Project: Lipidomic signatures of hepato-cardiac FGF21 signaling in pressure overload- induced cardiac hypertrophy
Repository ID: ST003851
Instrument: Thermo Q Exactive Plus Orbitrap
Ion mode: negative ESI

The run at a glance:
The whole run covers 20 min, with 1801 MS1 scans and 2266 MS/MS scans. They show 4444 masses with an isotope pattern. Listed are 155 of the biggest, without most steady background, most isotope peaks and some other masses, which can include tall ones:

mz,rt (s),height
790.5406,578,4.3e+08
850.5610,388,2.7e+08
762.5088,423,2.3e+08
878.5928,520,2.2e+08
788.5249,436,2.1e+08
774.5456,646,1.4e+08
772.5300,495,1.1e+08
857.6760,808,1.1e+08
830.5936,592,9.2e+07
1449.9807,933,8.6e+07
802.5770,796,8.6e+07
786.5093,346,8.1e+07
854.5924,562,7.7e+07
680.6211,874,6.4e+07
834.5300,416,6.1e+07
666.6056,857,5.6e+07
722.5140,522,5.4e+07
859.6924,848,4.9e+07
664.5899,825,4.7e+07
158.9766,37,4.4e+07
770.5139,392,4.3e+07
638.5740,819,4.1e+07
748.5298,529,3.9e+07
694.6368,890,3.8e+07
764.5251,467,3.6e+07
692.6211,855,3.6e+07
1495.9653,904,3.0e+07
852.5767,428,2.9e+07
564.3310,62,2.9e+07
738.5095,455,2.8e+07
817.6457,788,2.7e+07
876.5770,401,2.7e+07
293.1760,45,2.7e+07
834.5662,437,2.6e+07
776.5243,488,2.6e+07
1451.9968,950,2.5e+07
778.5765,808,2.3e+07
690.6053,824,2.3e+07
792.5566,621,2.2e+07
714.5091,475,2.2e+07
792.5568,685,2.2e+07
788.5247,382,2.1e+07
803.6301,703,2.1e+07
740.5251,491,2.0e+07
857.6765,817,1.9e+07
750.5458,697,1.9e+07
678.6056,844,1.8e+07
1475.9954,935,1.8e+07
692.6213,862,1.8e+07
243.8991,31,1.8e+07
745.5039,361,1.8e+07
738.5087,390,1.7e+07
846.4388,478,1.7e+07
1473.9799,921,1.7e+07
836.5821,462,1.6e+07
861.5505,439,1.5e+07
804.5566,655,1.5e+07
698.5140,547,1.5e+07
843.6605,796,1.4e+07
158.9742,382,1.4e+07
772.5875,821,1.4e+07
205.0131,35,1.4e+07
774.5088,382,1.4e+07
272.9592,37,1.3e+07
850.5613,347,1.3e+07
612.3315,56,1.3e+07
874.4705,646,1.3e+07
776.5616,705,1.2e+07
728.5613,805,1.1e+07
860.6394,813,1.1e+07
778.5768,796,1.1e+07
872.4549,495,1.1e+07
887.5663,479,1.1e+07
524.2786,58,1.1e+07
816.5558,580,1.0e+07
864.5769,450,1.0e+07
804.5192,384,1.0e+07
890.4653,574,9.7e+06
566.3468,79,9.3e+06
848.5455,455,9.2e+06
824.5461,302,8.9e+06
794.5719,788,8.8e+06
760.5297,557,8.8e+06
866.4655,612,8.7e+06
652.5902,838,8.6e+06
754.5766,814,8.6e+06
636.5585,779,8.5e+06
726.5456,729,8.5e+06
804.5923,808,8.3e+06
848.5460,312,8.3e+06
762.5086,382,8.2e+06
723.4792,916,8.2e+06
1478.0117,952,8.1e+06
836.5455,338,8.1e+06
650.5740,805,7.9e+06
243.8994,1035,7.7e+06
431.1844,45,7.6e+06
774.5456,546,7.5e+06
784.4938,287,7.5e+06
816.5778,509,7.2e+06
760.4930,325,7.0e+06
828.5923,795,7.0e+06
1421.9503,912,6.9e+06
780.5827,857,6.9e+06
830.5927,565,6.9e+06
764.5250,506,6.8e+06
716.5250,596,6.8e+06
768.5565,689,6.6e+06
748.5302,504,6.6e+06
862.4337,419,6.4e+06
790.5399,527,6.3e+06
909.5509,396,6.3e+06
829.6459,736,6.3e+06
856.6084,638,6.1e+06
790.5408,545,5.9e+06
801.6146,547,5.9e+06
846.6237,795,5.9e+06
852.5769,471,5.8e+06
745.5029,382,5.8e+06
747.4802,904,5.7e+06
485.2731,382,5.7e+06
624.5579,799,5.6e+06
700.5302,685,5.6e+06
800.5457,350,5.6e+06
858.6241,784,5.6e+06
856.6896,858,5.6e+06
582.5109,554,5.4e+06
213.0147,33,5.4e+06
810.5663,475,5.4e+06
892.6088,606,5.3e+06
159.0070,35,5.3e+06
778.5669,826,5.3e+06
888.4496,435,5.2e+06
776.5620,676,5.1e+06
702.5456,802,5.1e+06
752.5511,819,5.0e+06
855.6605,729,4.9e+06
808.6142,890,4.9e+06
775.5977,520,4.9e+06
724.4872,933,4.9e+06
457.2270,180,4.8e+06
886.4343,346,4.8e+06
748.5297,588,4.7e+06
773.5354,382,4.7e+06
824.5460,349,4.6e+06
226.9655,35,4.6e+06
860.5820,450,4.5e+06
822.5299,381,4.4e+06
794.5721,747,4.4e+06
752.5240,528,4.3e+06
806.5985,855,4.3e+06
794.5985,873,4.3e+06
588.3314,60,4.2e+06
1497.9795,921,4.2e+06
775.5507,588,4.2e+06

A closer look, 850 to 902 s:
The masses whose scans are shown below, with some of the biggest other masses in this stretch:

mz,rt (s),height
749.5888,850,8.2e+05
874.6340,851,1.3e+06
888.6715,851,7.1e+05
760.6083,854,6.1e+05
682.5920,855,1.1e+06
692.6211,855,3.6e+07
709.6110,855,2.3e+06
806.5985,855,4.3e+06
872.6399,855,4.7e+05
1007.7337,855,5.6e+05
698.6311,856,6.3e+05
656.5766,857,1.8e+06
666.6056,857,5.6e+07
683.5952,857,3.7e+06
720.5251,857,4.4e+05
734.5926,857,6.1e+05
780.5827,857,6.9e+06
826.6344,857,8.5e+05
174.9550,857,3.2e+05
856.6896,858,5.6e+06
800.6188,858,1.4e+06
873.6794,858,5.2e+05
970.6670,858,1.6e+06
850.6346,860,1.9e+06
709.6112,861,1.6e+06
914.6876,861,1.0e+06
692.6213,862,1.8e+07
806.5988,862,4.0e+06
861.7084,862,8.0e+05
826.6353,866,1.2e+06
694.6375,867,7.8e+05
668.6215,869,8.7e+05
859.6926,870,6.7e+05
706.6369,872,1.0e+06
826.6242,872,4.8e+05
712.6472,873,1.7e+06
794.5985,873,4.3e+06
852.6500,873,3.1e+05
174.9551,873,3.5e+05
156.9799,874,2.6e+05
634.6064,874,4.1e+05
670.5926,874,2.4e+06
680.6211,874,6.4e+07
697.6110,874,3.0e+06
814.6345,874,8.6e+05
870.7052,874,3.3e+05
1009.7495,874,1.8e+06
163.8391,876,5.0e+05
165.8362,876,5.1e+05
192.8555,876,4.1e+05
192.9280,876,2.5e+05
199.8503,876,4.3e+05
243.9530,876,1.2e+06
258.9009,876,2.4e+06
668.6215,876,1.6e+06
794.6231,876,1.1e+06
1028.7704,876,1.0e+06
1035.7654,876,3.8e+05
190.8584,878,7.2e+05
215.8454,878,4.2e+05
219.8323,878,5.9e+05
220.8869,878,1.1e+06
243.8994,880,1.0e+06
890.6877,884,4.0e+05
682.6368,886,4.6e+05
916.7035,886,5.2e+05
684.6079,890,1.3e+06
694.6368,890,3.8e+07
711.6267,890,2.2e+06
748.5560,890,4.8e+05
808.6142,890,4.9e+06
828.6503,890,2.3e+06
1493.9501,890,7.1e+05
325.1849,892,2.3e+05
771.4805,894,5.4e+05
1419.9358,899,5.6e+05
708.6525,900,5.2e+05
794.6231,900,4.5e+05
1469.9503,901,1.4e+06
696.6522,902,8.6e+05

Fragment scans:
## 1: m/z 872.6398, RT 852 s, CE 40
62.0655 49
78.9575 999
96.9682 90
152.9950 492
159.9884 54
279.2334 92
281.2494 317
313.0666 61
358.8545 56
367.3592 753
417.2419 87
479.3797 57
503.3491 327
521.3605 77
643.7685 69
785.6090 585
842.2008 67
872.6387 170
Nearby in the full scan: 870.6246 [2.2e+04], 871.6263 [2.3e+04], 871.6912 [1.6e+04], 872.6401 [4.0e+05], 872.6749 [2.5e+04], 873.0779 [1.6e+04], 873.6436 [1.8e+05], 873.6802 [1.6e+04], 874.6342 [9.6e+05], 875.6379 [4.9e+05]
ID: PS 18:1_24:0, C48H92NO10P, [M-H]-; phosphatidylserine by its class-specific fragments.
Fragment ions: 152.9950: C3H6O5P- | 159.9884: C4H2NO6- | 279.2334: C18H31O2- | 503.3491: C27H52O6P- | 521.3605: C27H54O7P- | 872.6387: C48H91NO10P- (precursor)

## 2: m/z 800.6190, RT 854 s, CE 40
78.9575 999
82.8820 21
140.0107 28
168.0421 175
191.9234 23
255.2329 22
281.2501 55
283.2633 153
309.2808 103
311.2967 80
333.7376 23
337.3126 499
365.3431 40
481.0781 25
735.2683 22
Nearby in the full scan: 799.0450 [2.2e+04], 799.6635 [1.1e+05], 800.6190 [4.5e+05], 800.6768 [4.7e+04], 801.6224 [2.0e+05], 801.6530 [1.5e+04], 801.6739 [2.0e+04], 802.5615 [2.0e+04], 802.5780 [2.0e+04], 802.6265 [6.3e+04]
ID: Level 3: PE 40:1 | C45H88NO8P | [M-H]-.
Fragment ions: 168.0421: C4H11NO4P- | 283.2633: C18H35O2- | 365.3431: C24H45O2-

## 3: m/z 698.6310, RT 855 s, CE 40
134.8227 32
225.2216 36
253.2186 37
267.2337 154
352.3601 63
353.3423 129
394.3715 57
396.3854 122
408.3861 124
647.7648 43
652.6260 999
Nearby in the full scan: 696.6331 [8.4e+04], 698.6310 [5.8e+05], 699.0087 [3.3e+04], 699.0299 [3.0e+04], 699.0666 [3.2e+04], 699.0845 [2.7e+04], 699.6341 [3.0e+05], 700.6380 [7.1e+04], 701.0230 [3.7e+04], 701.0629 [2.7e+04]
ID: Ion formula C42H84NO6-; adduct and structure open. Confidence 1.00. Class: Sphingolipids.
Fragment ions: 267.2337: C17H31O2- | 353.3423: C23H45O2- | 396.3854: C25H50NO2- | 652.6260: C41H82NO4- (CH2O2 lost)

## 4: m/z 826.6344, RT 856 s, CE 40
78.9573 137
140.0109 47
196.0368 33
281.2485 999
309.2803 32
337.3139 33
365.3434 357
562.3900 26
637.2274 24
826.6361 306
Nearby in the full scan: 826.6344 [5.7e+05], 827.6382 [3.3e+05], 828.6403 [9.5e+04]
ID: Fragments are those of a phosphatidylethanolamine. Mass fits PE 18:1_24:1, C47H90NO8P, as [M-H]-. Double-bond positions are not determined.
Fragment ions: 140.0109: C2H7NO4P- | 281.2485: C18H33O2- | 365.3434: C24H45O2- | 826.6361: C47H89NO8P- (precursor)

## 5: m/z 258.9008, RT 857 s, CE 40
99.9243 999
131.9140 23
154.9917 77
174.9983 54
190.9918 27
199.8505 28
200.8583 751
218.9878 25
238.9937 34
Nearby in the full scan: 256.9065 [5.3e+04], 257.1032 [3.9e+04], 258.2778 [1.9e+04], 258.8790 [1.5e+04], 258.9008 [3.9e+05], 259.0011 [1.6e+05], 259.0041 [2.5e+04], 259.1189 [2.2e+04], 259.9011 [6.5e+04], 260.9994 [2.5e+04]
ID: Likely inorganic or metal-containing ion. Confidence 0.80.

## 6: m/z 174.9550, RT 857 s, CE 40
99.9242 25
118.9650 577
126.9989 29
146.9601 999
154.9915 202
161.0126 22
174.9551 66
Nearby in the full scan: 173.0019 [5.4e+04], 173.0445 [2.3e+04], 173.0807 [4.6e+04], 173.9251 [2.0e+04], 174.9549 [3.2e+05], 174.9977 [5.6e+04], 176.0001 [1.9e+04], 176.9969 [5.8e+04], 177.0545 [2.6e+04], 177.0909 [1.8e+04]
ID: Likely inorganic or metal-containing ion. Confidence 0.80.

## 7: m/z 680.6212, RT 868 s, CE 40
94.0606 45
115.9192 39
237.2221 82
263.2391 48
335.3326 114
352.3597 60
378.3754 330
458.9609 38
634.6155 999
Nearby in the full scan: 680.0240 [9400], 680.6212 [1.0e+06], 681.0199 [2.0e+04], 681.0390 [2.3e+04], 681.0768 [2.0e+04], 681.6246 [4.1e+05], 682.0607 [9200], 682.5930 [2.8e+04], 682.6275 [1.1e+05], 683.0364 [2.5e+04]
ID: Ion formula C42H82NO5-; adduct and structure open. Confidence 1.00. Class: Sphingolipids.
Fragment ions: 237.2221: C16H29O- | 335.3326: C23H43O- | 634.6155: C41H80NO3- (CH2O2 lost)

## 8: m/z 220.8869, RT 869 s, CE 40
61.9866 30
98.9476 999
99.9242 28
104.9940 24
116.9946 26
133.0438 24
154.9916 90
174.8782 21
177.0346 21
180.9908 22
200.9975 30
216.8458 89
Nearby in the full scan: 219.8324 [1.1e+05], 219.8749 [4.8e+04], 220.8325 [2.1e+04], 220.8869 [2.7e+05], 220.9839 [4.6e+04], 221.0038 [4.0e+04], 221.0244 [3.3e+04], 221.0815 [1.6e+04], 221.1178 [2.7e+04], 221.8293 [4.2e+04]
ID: Likely inorganic or metal-containing ion. Confidence 0.80.

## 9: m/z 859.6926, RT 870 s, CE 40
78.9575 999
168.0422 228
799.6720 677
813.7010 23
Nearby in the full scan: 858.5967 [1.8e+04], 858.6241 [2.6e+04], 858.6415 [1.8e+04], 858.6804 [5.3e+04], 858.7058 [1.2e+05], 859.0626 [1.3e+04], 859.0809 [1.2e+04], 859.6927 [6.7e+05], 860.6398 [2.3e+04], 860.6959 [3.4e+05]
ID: sphingomyelin; SM 42:1;O2; C47H95N2O6P; [M+HCOO]-. Sum composition; the individual chains are not resolved.
Fragment ions: 168.0422: C4H11NO4P-

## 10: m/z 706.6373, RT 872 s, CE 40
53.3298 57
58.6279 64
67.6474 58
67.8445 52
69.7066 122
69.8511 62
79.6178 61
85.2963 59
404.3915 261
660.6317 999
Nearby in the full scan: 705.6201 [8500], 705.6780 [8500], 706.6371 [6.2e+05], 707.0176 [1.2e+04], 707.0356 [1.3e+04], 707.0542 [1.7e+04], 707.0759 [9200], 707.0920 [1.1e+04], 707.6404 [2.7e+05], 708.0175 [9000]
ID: Ion formula C44H84NO5-; adduct and structure open.

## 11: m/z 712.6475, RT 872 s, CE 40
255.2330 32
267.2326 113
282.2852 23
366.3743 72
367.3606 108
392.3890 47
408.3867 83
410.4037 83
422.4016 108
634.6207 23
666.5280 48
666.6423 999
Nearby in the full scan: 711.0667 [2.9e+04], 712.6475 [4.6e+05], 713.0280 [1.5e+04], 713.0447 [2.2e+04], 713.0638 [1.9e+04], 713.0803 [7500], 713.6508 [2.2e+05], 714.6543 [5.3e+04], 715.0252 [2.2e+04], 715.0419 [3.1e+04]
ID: Ion formula C43H86NO6-; adduct and structure open.

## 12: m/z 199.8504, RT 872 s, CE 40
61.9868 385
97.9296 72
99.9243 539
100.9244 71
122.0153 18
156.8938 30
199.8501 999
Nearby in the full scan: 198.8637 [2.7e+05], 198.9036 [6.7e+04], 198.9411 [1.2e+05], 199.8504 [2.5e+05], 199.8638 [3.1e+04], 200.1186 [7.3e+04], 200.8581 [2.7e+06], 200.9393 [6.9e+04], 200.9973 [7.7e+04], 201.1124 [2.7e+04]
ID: Likely inorganic or metal-containing ion. Confidence 0.80.

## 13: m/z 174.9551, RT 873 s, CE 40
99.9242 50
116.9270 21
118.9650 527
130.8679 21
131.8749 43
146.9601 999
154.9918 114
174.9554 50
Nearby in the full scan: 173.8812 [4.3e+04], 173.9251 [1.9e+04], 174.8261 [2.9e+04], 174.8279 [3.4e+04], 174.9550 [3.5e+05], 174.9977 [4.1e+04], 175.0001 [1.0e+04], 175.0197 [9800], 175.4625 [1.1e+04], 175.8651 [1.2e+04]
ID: Probably not a sample metabolite as such: calcium adduct ion, CaC3H3O6-. Confidence 0.89.

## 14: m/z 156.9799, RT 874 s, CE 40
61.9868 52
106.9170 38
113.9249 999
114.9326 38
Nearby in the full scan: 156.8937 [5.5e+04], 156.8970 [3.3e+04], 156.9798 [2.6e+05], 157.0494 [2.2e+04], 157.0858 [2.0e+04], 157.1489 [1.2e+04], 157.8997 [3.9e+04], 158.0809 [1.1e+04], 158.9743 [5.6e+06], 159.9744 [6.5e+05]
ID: Likely inorganic or metal-containing ion. Confidence 0.80.

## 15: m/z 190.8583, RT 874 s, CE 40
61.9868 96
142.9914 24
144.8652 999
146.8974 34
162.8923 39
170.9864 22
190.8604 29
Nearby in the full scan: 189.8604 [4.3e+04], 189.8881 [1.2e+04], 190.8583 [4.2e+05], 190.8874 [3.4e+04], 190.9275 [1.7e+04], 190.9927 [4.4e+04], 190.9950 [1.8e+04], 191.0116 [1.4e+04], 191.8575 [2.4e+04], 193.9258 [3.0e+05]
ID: Likely inorganic or metal-containing ion. Confidence 0.80.

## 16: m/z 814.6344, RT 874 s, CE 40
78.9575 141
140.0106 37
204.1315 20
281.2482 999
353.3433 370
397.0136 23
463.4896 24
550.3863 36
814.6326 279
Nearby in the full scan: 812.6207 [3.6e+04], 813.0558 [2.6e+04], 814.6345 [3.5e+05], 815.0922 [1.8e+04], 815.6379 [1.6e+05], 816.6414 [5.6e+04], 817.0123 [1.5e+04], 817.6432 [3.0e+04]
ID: phosphatidylethanolamine; PE 18:1_23:0; C46H90NO8P; [M-H]-.
Fragment ions: 281.2482: C18H33O2- | 353.3433: C23H45O2- | 814.6326: C46H89NO8P- (precursor)

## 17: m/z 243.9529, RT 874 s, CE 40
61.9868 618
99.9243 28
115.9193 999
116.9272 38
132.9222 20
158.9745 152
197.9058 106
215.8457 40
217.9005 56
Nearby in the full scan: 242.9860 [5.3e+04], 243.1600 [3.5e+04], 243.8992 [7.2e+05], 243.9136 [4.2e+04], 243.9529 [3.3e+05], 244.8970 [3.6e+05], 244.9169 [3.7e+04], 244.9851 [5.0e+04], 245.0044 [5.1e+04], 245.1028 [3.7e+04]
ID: Likely inorganic or metal-containing ion. Confidence 0.80. The spectrum may be mixed.

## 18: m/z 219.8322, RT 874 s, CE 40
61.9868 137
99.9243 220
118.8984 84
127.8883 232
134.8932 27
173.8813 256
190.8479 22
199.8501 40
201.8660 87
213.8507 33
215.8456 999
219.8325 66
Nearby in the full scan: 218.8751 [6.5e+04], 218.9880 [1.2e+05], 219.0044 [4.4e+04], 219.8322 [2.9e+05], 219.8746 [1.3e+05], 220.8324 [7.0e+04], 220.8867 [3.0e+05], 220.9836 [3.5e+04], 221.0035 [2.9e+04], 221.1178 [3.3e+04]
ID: Likely inorganic or metal-containing ion. Confidence 0.80.

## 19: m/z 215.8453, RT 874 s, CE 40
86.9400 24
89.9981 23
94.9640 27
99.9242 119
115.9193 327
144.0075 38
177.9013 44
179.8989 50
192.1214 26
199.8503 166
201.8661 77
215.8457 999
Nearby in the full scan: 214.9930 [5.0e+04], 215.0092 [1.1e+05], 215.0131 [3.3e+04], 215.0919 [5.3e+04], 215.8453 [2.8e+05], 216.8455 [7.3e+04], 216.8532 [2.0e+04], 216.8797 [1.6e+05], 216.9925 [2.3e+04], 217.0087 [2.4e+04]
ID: Likely inorganic or metal-containing ion. Confidence 0.80.

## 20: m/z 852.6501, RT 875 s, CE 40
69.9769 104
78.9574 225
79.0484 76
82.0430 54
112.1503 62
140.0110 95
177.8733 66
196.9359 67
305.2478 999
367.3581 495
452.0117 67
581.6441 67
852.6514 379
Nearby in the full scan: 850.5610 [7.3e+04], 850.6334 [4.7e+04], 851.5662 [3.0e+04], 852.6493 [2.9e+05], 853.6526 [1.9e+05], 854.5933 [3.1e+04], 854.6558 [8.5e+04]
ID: Lipid: PE 20:3_24:0 (C49H92NO8P, [M-H]-). Double-bond positions are not determined.
Fragment ions: 140.0110: C2H7NO4P- | 305.2478: C20H33O2- | 367.3581: C24H47O2- | 852.6514: C49H91NO8P- (precursor)

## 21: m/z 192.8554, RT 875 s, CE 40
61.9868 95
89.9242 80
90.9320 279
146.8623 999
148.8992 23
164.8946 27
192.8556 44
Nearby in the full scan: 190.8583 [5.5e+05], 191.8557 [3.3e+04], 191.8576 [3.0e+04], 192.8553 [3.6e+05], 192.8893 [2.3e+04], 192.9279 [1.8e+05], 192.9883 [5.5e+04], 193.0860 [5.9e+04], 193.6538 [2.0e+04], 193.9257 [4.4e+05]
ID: Likely inorganic or metal-containing ion. Confidence 0.80.

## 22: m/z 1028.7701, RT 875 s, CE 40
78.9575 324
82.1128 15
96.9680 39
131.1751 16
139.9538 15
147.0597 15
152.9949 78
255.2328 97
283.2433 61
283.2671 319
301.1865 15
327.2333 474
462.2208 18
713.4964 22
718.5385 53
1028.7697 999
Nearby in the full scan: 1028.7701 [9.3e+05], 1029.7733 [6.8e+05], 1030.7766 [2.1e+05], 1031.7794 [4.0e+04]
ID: C61H107NO9P-; most likely C61H108NO9P as [M-H]-. No structure assigned. Confidence 0.90. Class: Glycerophospholipids.
Fragment ions: 152.9949: C3H6O5P- | 255.2328: C16H31O2- | 283.2433: C21H31- | 327.2333: C22H31O2- | 718.5385: C39H77NO8P- | 1028.7697: C61H107NO9P- (precursor)
Ranked candidates for C61H108NO9P [M-H]-: CCC=CCC=CCC=CCC=CCC=CCC=CCCC(=O)OC(COC(=O)CCCCCCCCCCCCCCC)COP(=O)(O)OCCNC(=O)CCCCCCCCCCCCCCCCC: 0.24 | CCC=CCC=CCC=CCC=CCC=CCC=CCCC(=O)OC(COC(=O)CCCCCCCCCCCCCCCCC)COP(=O)(O)OCCNC(=O)CCCCCCCCCCCCCCC: 0.14 | CCC=CCC=CCC=CCC=CCC=CCC=CCCC(=O)OCC(COP(=O)(O)OCCNC(=O)CCCCCCCCCCCCCCCCC)OC(=O)CCCCCCCCCCCCCCC: 0.07 | CCC=CCC=CCC=CCC=CCC=CCC=CCCC(=O)OCC(COP(=O)(O)OCCNC(=O)CCCCCCC)OC(=O)CCCCCCCCCCCCCCCCCCCCCCCCC: 0.06 | CCC=CCC=CCC=CCC=CCC=CCC=CCCC(=O)OCC(COP(=O)(O)OCCNC(=O)CCCCCCCCC)OC(=O)CCCCCCCCCCCCCCCCCCCCCCC: 0.04 | something else: 0.45

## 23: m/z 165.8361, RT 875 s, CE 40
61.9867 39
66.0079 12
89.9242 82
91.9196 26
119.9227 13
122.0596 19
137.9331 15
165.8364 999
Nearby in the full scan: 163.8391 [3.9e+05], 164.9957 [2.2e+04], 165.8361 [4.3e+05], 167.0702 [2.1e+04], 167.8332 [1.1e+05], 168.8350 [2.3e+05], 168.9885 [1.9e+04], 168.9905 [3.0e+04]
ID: Likely inorganic or metal-containing ion. Confidence 0.80.

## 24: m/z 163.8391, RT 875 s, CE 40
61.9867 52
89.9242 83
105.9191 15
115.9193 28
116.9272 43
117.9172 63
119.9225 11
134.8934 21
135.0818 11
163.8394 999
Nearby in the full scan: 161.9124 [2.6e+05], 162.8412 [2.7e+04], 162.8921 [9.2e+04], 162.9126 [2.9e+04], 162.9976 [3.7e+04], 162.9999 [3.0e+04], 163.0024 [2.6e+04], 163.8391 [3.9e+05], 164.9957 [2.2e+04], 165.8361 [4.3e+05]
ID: Likely inorganic or metal-containing ion. Confidence 0.80.

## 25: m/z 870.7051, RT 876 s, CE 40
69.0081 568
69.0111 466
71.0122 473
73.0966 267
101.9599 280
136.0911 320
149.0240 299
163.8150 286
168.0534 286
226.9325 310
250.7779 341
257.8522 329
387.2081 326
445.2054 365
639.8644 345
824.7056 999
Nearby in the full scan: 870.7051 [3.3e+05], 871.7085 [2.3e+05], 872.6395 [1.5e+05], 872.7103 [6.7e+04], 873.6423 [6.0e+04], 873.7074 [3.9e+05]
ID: Tentative composition C50H96NO10-. Much of the strong signal is not assigned to this ion.

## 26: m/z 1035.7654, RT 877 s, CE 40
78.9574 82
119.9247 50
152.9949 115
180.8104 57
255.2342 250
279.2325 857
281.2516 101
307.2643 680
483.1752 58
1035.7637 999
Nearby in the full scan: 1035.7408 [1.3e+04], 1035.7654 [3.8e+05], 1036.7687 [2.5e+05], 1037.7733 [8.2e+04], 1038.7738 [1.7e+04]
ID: C60H108O11P-; most likely C60H109O11P as [M-H]-. No structure assigned. Confidence 0.75.
Fragment ions: 152.9949: C3H6O5P- | 279.2325: C18H31O2- | 307.2643: C20H35O2- | 1035.7637: C60H108O11P- (precursor)

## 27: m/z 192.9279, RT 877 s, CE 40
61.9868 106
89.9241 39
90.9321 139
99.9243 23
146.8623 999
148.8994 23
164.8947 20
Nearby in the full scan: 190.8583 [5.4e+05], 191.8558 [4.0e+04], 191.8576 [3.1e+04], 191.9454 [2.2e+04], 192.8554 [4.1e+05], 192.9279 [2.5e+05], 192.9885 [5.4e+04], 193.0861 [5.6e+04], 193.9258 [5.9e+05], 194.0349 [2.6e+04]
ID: Likely inorganic or metal-containing ion. Confidence 0.65. The spectrum may be mixed.

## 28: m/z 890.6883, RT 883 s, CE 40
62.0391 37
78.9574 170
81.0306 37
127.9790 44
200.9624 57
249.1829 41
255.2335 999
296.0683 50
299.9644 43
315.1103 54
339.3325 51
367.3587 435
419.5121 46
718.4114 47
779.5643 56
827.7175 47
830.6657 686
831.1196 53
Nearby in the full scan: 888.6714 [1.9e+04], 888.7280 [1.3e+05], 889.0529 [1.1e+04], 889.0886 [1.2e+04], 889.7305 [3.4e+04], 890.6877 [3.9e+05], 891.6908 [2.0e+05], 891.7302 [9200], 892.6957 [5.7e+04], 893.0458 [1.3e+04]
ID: phosphatidylcholine; PC 16:0_24:0; C48H96NO8P; [M+HCOO]-. Branching and the place of the chain on the backbone are not determined.
Fragment ions: 255.2335: C16H31O2- | 296.0683: C13H15NO5P- | 367.3587: C24H47O2- | 830.6657: C47H93NO8P- (C2H4O2 lost)

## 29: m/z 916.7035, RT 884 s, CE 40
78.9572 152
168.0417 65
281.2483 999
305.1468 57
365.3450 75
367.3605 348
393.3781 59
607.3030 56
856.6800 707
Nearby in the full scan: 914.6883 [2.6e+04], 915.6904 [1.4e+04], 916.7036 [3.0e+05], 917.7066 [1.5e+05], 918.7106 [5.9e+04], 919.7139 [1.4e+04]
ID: C51H99NO10P-; most likely C50H98NO8P as [M+HCOO]-. No structure assigned. Confidence 0.97. Class: Glycerophospholipids.
Fragment ions: 281.2483: C18H33O2- | 856.6800: C49H95NO8P- (C2H4O2 lost)

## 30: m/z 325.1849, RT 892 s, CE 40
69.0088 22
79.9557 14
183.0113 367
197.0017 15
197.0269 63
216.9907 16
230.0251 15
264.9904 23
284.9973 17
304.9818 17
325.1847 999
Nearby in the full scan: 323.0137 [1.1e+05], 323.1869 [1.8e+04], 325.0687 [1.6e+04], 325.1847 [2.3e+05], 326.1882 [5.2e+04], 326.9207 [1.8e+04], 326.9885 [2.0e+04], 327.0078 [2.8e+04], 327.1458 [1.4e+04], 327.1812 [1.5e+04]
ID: C18H29O3S-; most likely C18H30O3S as [M-H]-. No structure assigned. Confidence 0.96. Class: Benzene and substituted derivatives.
Fragment ions: 183.0113: C8H7O3S- | 197.0269: C9H9O3S- | 325.1847: C18H29O3S- (precursor)
Ranked candidates for C18H30O3S [M-H]-: 4-dodecan-3-ylbenzenesulfonic acid, CCCCCCCCCC(CC)c1ccc(S(=O)(=O)O)cc1: 0.14 | 4-dodecan-6-ylbenzenesulfonic acid, CCCCCCC(CCCCC)c1ccc(S(=O)(=O)O)cc1: 0.07 | 3-dodecan-3-ylbenzenesulfonic acid, CCCCCCCCCC(CC)c1cccc(S(=O)(=O)O)c1: 0.05 | 4-dodecan-2-ylbenzenesulfonic acid, CCCCCCCCCCC(C)c1ccc(S(=O)(=O)O)cc1: 0.05 | something else: 0.69

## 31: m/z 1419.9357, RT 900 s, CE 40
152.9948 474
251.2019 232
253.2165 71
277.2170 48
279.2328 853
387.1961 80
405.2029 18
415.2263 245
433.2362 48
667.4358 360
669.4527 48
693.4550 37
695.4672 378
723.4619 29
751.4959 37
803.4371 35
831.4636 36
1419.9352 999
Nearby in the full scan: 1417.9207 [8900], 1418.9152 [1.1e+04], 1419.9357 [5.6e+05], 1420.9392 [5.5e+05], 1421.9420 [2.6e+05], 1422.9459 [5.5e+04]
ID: Tentative composition C79H137O17P2-. Confidence 0.59. Class: Glycerophospholipids.
Fragment ions: 152.9948: C3H6O5P- | 251.2019: C16H27O2- | 253.2165: C16H29O2- | 277.2170: C18H29O2- | 279.2328: C18H31O2- | 387.1961: C26H27O3- | 433.2362: C21H38O7P- | 1419.9352: C79H137O17P2- (precursor)

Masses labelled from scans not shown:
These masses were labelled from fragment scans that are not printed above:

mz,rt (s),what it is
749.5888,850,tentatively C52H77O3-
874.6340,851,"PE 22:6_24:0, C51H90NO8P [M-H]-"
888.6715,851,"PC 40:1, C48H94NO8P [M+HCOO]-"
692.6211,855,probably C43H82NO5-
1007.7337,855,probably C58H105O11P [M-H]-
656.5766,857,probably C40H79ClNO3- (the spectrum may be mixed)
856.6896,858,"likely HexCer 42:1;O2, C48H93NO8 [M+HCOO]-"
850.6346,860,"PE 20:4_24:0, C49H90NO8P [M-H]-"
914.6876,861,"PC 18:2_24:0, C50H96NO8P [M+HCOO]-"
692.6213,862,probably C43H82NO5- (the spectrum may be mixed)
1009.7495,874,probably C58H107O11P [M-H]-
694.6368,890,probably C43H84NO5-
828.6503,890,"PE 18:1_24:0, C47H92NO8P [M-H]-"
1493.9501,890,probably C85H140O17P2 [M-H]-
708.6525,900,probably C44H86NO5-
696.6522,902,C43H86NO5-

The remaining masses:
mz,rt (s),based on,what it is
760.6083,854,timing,probably [M+HCOO+HCOONa]- of the molecule that gives 692.6211 (C42H81NO3)
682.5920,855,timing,probably [M+Cl]- of the molecule that gives 692.6211 (C42H81NO3)
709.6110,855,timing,probably [M+NO3]- of the molecule that gives 692.6211 (C42H81NO3)
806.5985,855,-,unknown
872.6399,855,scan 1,"PS 18:1_24:0, C48H92NO10P [M-H]-"
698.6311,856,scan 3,C42H84NO6-
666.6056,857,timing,probably [M+HCOO]- of the molecule that gives 656.5766 (C40H79NO3)
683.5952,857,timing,probably [M+NO3]- of the molecule that gives 656.5766 (C40H79NO3)
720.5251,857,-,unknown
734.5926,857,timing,probably [M+CF3COO]- of the molecule that gives 656.5766 (C40H79NO3)
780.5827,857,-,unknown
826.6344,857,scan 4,"PE 18:1_24:1, C47H90NO8P [M-H]-"
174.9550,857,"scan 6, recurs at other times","probably an inorganic or metal-containing ion (perhaps background, or a peak's tail)"
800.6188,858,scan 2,"PE 40:1, C45H88NO8P [M-H]-"
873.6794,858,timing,probably [M+NO3]- of the molecule that gives 856.6896 (likely HexCer 42:1;O2)
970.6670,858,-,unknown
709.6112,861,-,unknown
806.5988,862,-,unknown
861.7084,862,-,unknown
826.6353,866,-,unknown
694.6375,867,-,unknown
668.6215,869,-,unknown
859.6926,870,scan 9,"SM 42:1;O2, C47H95N2O6P [M+HCOO]-"
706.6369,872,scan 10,probably C44H84NO5-
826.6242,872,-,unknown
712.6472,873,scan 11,probably C43H86NO6-
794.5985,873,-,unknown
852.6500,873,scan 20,"PE 20:3_24:0, C49H92NO8P [M-H]-"
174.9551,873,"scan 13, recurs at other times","probably a calcium adduct ion (perhaps background, or a peak's tail)"
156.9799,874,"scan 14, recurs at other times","probably an inorganic or metal-containing ion (perhaps background, or a peak's tail)"
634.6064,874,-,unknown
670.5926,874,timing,probably [M+Cl]- of the molecule that gives 680.6211 (C41H81NO3)
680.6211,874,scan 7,"C42H82NO5-, which with 670.5926 and 697.6110 fits [M+HCOO]- of C41H81NO3"
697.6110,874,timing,probably [M+NO3]- of the molecule that gives 680.6211 (C41H81NO3)
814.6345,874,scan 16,"PE 18:1_23:0, C46H90NO8P [M-H]-"
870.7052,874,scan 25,tentatively C50H96NO10- (the spectrum may be mixed)
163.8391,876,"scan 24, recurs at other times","probably an inorganic or metal-containing ion (perhaps background, or a peak's tail)"
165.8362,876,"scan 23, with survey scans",probably an isotope peak of 163.8391
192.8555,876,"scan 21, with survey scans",probably an isotope peak of 190.8584
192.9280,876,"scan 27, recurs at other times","probably an inorganic or metal-containing ion (perhaps background, or a peak's tail)"
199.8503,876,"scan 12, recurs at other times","probably an inorganic or metal-containing ion (perhaps background, or a peak's tail)"
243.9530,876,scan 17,probably an inorganic or metal-containing ion
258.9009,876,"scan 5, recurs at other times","probably an inorganic or metal-containing ion (perhaps background, or a peak's tail)"
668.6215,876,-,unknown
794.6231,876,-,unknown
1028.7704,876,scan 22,probably C61H108NO9P [M-H]-
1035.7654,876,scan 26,probably C60H109O11P [M-H]-
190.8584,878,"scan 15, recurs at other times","probably an inorganic or metal-containing ion (perhaps background, or a peak's tail)"
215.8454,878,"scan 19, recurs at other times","probably an inorganic or metal-containing ion (perhaps background, or a peak's tail)"
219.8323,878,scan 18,probably an inorganic or metal-containing ion
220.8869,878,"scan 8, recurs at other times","probably an inorganic or metal-containing ion (perhaps background, or a peak's tail)"
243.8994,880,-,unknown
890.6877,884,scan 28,"PC 16:0_24:0, C48H96NO8P [M+HCOO]-"
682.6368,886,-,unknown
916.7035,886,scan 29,probably C50H98NO8P [M+HCOO]-
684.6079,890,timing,probably [M+Cl]- of the molecule that gives 694.6368 (C42H83NO3)
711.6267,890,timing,probably [M+NO3]- of the molecule that gives 694.6368 (C42H83NO3)
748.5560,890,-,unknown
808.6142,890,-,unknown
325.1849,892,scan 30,probably C18H30O3S [M-H]-
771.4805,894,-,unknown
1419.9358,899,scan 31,tentatively C79H137O17P2-
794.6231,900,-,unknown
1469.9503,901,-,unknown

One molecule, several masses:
- At 855 s, 4 masses probably come from one molecule, C42H81NO3: 692.6211 [M+HCOO]-, 682.5920 [M+Cl]-, 709.6110 [M+NO3]- and 760.6083 [M+HCOO+HCOONa]-.
- At 857 s, 4 masses probably come from one molecule, C40H79NO3: 656.5766 [M+Cl]-, 666.6056 [M+HCOO]-, 683.5952 [M+NO3]- and 734.5926 [M+CF3COO]-.
- At 858 s, 2 masses probably come from one molecule, likely HexCer 42:1;O2 (C48H93NO8): 856.6896 [M+HCOO]- and 873.6794 [M+NO3]-.
- At 874 s, 3 masses probably come from one molecule, C41H81NO3: 680.6211 [M+HCOO]-, 670.5926 [M+Cl]- and 697.6110 [M+NO3]-.
- At 890 s, 3 masses probably come from one molecule, C42H83NO3: 694.6368 [M+HCOO]-, 684.6079 [M+Cl]- and 711.6267 [M+NO3]-.